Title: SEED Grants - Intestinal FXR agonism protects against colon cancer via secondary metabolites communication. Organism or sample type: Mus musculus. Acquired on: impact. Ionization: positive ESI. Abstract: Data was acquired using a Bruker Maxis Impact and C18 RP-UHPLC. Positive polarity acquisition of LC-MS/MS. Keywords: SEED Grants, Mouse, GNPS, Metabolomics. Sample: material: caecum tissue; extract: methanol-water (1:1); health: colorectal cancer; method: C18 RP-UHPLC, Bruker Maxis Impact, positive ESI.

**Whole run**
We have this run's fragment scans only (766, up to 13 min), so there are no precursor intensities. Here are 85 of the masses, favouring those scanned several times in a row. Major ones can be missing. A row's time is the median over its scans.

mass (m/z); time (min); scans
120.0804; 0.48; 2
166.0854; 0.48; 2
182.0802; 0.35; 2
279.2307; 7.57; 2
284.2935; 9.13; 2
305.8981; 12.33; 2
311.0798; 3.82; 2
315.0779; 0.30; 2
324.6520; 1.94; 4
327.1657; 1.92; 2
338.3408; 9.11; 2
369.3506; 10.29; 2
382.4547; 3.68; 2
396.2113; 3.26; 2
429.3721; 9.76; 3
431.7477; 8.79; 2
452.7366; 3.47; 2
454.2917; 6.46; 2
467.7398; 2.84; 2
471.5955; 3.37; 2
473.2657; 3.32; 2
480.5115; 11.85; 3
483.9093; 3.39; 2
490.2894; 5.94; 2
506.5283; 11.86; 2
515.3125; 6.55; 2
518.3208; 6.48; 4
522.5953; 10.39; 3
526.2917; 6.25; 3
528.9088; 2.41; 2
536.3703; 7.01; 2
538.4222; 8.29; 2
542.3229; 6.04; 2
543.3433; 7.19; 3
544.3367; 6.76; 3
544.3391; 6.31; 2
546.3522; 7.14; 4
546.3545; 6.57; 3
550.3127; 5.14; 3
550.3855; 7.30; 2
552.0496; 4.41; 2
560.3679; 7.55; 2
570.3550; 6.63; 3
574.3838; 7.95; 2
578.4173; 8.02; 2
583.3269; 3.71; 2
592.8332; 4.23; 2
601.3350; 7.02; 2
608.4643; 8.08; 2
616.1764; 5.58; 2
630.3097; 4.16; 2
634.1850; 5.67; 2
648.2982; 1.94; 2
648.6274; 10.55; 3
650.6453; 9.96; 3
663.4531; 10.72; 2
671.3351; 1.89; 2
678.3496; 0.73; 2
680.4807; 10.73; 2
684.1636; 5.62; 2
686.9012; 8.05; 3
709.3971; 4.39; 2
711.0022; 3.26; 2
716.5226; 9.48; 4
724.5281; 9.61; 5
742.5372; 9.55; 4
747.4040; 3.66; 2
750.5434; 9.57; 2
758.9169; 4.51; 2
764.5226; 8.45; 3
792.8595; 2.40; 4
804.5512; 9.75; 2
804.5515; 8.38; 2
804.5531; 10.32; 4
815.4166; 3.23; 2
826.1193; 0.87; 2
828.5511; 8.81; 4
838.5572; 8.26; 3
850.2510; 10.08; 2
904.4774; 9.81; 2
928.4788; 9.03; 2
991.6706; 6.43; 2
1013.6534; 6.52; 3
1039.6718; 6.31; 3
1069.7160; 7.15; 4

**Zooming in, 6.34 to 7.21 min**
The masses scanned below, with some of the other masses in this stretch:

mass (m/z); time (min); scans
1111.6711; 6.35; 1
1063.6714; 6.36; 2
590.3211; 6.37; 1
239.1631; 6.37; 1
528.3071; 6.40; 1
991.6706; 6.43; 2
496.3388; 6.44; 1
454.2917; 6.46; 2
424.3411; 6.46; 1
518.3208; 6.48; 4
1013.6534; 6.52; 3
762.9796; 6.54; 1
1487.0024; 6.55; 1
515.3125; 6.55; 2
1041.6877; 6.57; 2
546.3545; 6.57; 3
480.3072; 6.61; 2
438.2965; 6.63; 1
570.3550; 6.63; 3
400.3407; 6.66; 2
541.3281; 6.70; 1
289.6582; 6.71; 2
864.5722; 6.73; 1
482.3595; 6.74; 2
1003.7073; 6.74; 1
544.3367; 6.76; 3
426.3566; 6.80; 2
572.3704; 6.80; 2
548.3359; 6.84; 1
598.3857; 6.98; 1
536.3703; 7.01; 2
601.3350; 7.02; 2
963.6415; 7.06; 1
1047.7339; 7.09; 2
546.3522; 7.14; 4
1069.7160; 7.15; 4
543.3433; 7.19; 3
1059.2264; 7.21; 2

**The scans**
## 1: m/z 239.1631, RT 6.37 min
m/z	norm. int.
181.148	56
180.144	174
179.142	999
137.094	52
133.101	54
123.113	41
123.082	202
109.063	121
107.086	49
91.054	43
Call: Likely formula C14H22O3 ([M+H]+, ion C14H23O3+). (p = 0.95).
Structure candidates for C14H22O3 [M+H]+, most likely first:
- 3,4-Dimethyl-5-pentyl-2-furanpropanoic acid, CCCCCc1oc(CCC(=O)O)c(C)c1C, p=25%
- something else, p=75%
Peak assignments:
- 91.054 C7H7+
- 107.086 C8H11+
- 109.063 C7H9O+
- 133.101 C10H13+
- 179.142 C12H19O+

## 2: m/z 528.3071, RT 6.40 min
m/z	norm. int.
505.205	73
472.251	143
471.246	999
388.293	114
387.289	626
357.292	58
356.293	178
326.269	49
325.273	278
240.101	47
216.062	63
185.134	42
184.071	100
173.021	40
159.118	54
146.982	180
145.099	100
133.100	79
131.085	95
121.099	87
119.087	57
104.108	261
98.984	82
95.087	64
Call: Ion formula probably C27H47NO7P+. (p = 0.55).
Peak assignments:
- 98.984 H4O4P+
- 131.085 C10H11+
- 133.100 C10H13+
- 173.021 C3H10O6P+
- 216.062 C5H15NO6P+
- 240.101 C15H14NO2+
- 325.273 C20H37O3+
- 326.269 C19H36NO3+
- 356.293 C24H38NO+
- 387.289 C25H39O3+
- 471.246 C24H40O7P+

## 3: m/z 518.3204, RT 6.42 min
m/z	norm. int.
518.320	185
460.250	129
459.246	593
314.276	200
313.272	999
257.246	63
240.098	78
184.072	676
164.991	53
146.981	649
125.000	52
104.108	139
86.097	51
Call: Likely the lipid LPC 16:0 (C24H50NO7P, [M+Na]+). (p = 0.71).
Peak assignments:
- 104.108 C5H14NO+
- 146.981 C2H5NaO4P+
- 164.991 C2H7NaO5P+
- 257.246 C16H33O2+
- 313.272 C19H37O3+
- 459.246 C21H41NaO7P+
- 518.320 C24H50NNaO7P+ (precursor)

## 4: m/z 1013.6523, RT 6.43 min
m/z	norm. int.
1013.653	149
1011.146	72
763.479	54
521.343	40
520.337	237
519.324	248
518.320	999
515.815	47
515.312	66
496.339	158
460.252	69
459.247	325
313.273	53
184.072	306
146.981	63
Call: Elutes with scan 3, and together they fit one molecule, C24H50NO7P, as [M+Na]+ there and [2M+Na]+ here. That would make the ion C48H100N2NaO14P2+.

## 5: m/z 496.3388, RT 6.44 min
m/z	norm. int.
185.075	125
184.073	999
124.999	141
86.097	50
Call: Comes out with scan 3, and together they fit one molecule, C24H50NO7P, as [M+Na]+ there and [M+H]+ here. The ion is then C24H51NO7P+.
Peak assignments:
- 124.999 C2H6O4P+
- 184.073 C5H15NO4P+

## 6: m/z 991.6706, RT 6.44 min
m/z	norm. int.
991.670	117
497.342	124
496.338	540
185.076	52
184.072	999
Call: Elutes with scan 3, and together they fit one molecule, C24H50NO7P, as [M+Na]+ there and [2M+H]+ here. So this ion is probably C48H101N2O14P2+.
Peak assignments:
- 184.072 C5H15NO4P+
- 991.670 C48H101N2O14P2+ (precursor)

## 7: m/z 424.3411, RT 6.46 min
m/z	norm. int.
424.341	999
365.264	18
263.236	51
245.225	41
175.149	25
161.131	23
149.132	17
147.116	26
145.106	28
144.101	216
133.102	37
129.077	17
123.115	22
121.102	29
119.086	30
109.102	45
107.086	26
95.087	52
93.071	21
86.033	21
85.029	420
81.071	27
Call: Lipid: CAR 18:2 (C25H45NO4, [M+H]+).
Peak assignments:
- 85.029 C4H5O2+
- 107.086 C8H11+
- 109.102 C8H13+
- 119.086 C9H11+
- 121.102 C9H13+
- 144.101 C7H14NO2+
- 147.116 C11H15+
- 149.132 C11H17+
- 245.225 C18H29+
- 263.236 C18H31O+
- 424.341 C25H46NO4+ (precursor)

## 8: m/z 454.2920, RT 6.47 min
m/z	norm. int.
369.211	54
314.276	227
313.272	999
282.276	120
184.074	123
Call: Ion formula C21H45NO7P+; adduct and structure open. A better scan would help confirm this. (p = 0.97).
Peak assignments:
- 184.074 C5H15NO4P+
- 313.272 C19H37O3+

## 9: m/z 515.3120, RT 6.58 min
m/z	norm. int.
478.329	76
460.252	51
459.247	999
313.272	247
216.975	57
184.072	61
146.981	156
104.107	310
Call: Losses from the precursor: C4H8 to 459.247. By mass alone: 104.107 C5H14NO+. Formula: undetermined. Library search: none.

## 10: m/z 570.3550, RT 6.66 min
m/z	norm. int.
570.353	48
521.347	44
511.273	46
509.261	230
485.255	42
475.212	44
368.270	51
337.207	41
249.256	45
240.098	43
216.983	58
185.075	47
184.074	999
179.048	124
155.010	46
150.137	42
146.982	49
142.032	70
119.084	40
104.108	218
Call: Likely formula C30H52NO7P ([M+H]+, ion C30H53NO7P+). (p = 0.81). Class: Glycerophospholipids.
Peak assignments:
- 155.010 C3H8O5P+
- 179.048 C13H7O+
- 184.074 C5H15NO4P+
- 240.098 C8H19NO5P+
- 249.256 C18H33+
- 570.353 C30H53NO7P+ (precursor)

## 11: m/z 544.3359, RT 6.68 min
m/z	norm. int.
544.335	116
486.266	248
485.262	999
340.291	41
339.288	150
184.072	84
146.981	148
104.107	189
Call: Ion formula C26H52NNaO7P+; adduct and structure open. (p = 1.00).
Peak assignments:
- 104.107 C5H14NO+
- 146.981 C2H5NaO4P+
- 485.262 C23H43NaO7P+
- 544.335 C26H52NNaO7P+ (precursor)

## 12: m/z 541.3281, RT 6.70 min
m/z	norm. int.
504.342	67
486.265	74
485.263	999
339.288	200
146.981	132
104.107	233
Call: Losses from the precursor: C4H8 to 485.263. By mass alone: 104.107 C5H14NO+. Formula: undetermined. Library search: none.

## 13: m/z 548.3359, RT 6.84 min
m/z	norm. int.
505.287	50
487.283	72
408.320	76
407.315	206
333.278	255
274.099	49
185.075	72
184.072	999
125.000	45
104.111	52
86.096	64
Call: Ion formula probably C27H51NO8P+. (p = 0.86). Class: Glycerophospholipids.
Peak assignments:
- 86.096 C5H12N+
- 125.000 C2H6O4P+
- 184.072 C5H15NO4P+
- 333.278 C22H37O2+
- 407.315 C25H43O4+
- 487.283 C25H44O7P+
- 505.287 C25H46O8P+

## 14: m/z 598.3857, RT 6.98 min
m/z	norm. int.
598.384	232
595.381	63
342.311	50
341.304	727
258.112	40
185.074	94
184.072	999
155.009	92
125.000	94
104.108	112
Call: Level 3: LPC 24:5 | C32H56NO7P | [M+H]+.
Peak assignments:
- 104.108 C5H14NO+
- 125.000 C2H6O4P+
- 184.072 C5H15NO4P+
- 258.112 C15H16NO3+
- 341.304 C21H41O3+

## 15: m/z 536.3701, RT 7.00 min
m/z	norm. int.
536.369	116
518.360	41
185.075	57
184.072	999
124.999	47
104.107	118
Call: Lipid: LPC 19:1 (C27H54NO7P, [M+H]+).
Peak assignments:
- 104.107 C5H14NO+
- 124.999 C2H6O4P+
- 184.072 C5H15NO4P+
- 518.360 C27H53NO6P+
- 536.369 C27H55NO7P+ (precursor)

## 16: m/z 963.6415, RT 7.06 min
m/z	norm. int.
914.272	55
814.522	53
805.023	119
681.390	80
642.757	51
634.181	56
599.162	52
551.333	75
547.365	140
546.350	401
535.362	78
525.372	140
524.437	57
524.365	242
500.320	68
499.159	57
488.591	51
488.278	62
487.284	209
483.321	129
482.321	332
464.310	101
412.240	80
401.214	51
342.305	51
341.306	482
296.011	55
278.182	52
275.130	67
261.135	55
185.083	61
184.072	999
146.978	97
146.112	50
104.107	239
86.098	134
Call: Ion formula probably C46H97N2O14P2+. A better scan would help confirm this. (p = 0.77).
Peak assignments:
- 104.107 C5H14NO+
- 184.072 C5H15NO4P+
- 482.321 C23H49NO7P+
- 535.362 C23H57N2O7P2+
- 547.365 C24H57N2O7P2+
- 814.522 C36H82NO14P2+

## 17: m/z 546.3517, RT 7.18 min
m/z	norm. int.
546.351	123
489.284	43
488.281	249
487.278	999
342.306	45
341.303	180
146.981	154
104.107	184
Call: Lipid LPC 18:0 (C26H54NO7P, [M+Na]+), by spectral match.
Peak assignments:
- 104.107 C5H14NO+
- 146.981 C2H5NaO4P+
- 341.303 C21H41O3+
- 487.278 C23H45NaO7P+
- 546.351 C26H54NNaO7P+ (precursor)

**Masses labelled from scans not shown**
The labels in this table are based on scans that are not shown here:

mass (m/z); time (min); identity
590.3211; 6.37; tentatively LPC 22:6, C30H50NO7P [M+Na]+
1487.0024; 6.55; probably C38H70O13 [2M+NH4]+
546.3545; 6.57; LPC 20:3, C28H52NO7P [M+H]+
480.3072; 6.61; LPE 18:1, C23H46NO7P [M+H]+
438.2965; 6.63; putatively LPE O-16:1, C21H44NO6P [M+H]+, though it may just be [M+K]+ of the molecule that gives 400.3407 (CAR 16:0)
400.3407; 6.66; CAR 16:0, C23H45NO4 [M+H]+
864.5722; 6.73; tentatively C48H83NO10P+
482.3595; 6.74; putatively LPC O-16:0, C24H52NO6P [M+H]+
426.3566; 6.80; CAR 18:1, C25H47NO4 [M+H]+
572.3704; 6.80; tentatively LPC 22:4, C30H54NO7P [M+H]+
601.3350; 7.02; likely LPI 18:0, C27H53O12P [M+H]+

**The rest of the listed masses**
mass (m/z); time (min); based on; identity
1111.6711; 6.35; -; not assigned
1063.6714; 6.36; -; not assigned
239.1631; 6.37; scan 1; probably C14H22O3 [M+H]+
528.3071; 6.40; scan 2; tentatively C27H47NO7P+
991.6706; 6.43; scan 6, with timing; probably [2M+H]+ of the molecule that gives 518.3208 (likely LPC 16:0)
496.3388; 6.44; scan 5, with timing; probably [M+H]+ of the molecule that gives 518.3208 (likely LPC 16:0)
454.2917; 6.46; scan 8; probably C21H45NO7P+
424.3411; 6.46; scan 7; CAR 18:2, C25H45NO4 [M+H]+
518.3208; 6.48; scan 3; likely LPC 16:0, C24H50NO7P [M+Na]+
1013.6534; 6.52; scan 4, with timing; probably [2M+Na]+ of the molecule that gives 518.3208 (likely LPC 16:0)
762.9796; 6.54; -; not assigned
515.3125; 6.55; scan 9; not assigned
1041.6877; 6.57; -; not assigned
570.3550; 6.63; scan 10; probably C30H52NO7P [M+H]+
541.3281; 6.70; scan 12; not assigned
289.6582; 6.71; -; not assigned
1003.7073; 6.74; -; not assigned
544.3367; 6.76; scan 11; C26H52NNaO7P+
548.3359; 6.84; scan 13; tentatively C27H51NO8P+
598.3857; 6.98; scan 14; LPC 24:5, C32H56NO7P [M+H]+
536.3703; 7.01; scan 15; LPC 19:1, C27H54NO7P [M+H]+
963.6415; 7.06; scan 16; tentatively C46H97N2O14P2+
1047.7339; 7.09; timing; probably [2M+H]+ of the molecule that gives 546.3522 (putatively LPC 18:0)
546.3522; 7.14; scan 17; putatively LPC 18:0, C26H54NO7P [M+Na]+
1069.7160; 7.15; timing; probably [2M+Na]+ of the molecule that gives 546.3522 (putatively LPC 18:0)
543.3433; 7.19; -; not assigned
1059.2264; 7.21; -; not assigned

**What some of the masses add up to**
- At 6.48 min, 4 masses probably come from one molecule, likely LPC 16:0 (C24H50NO7P): 518.3208 [M+Na]+, 496.3388 [M+H]+, 991.6706 [2M+H]+ and 1013.6534 [2M+Na]+.
- At 7.14 min, 3 masses probably come from one molecule, putatively LPC 18:0 (C26H54NO7P): 546.3522 [M+Na]+, 1047.7339 [2M+H]+ and 1069.7160 [2M+Na]+.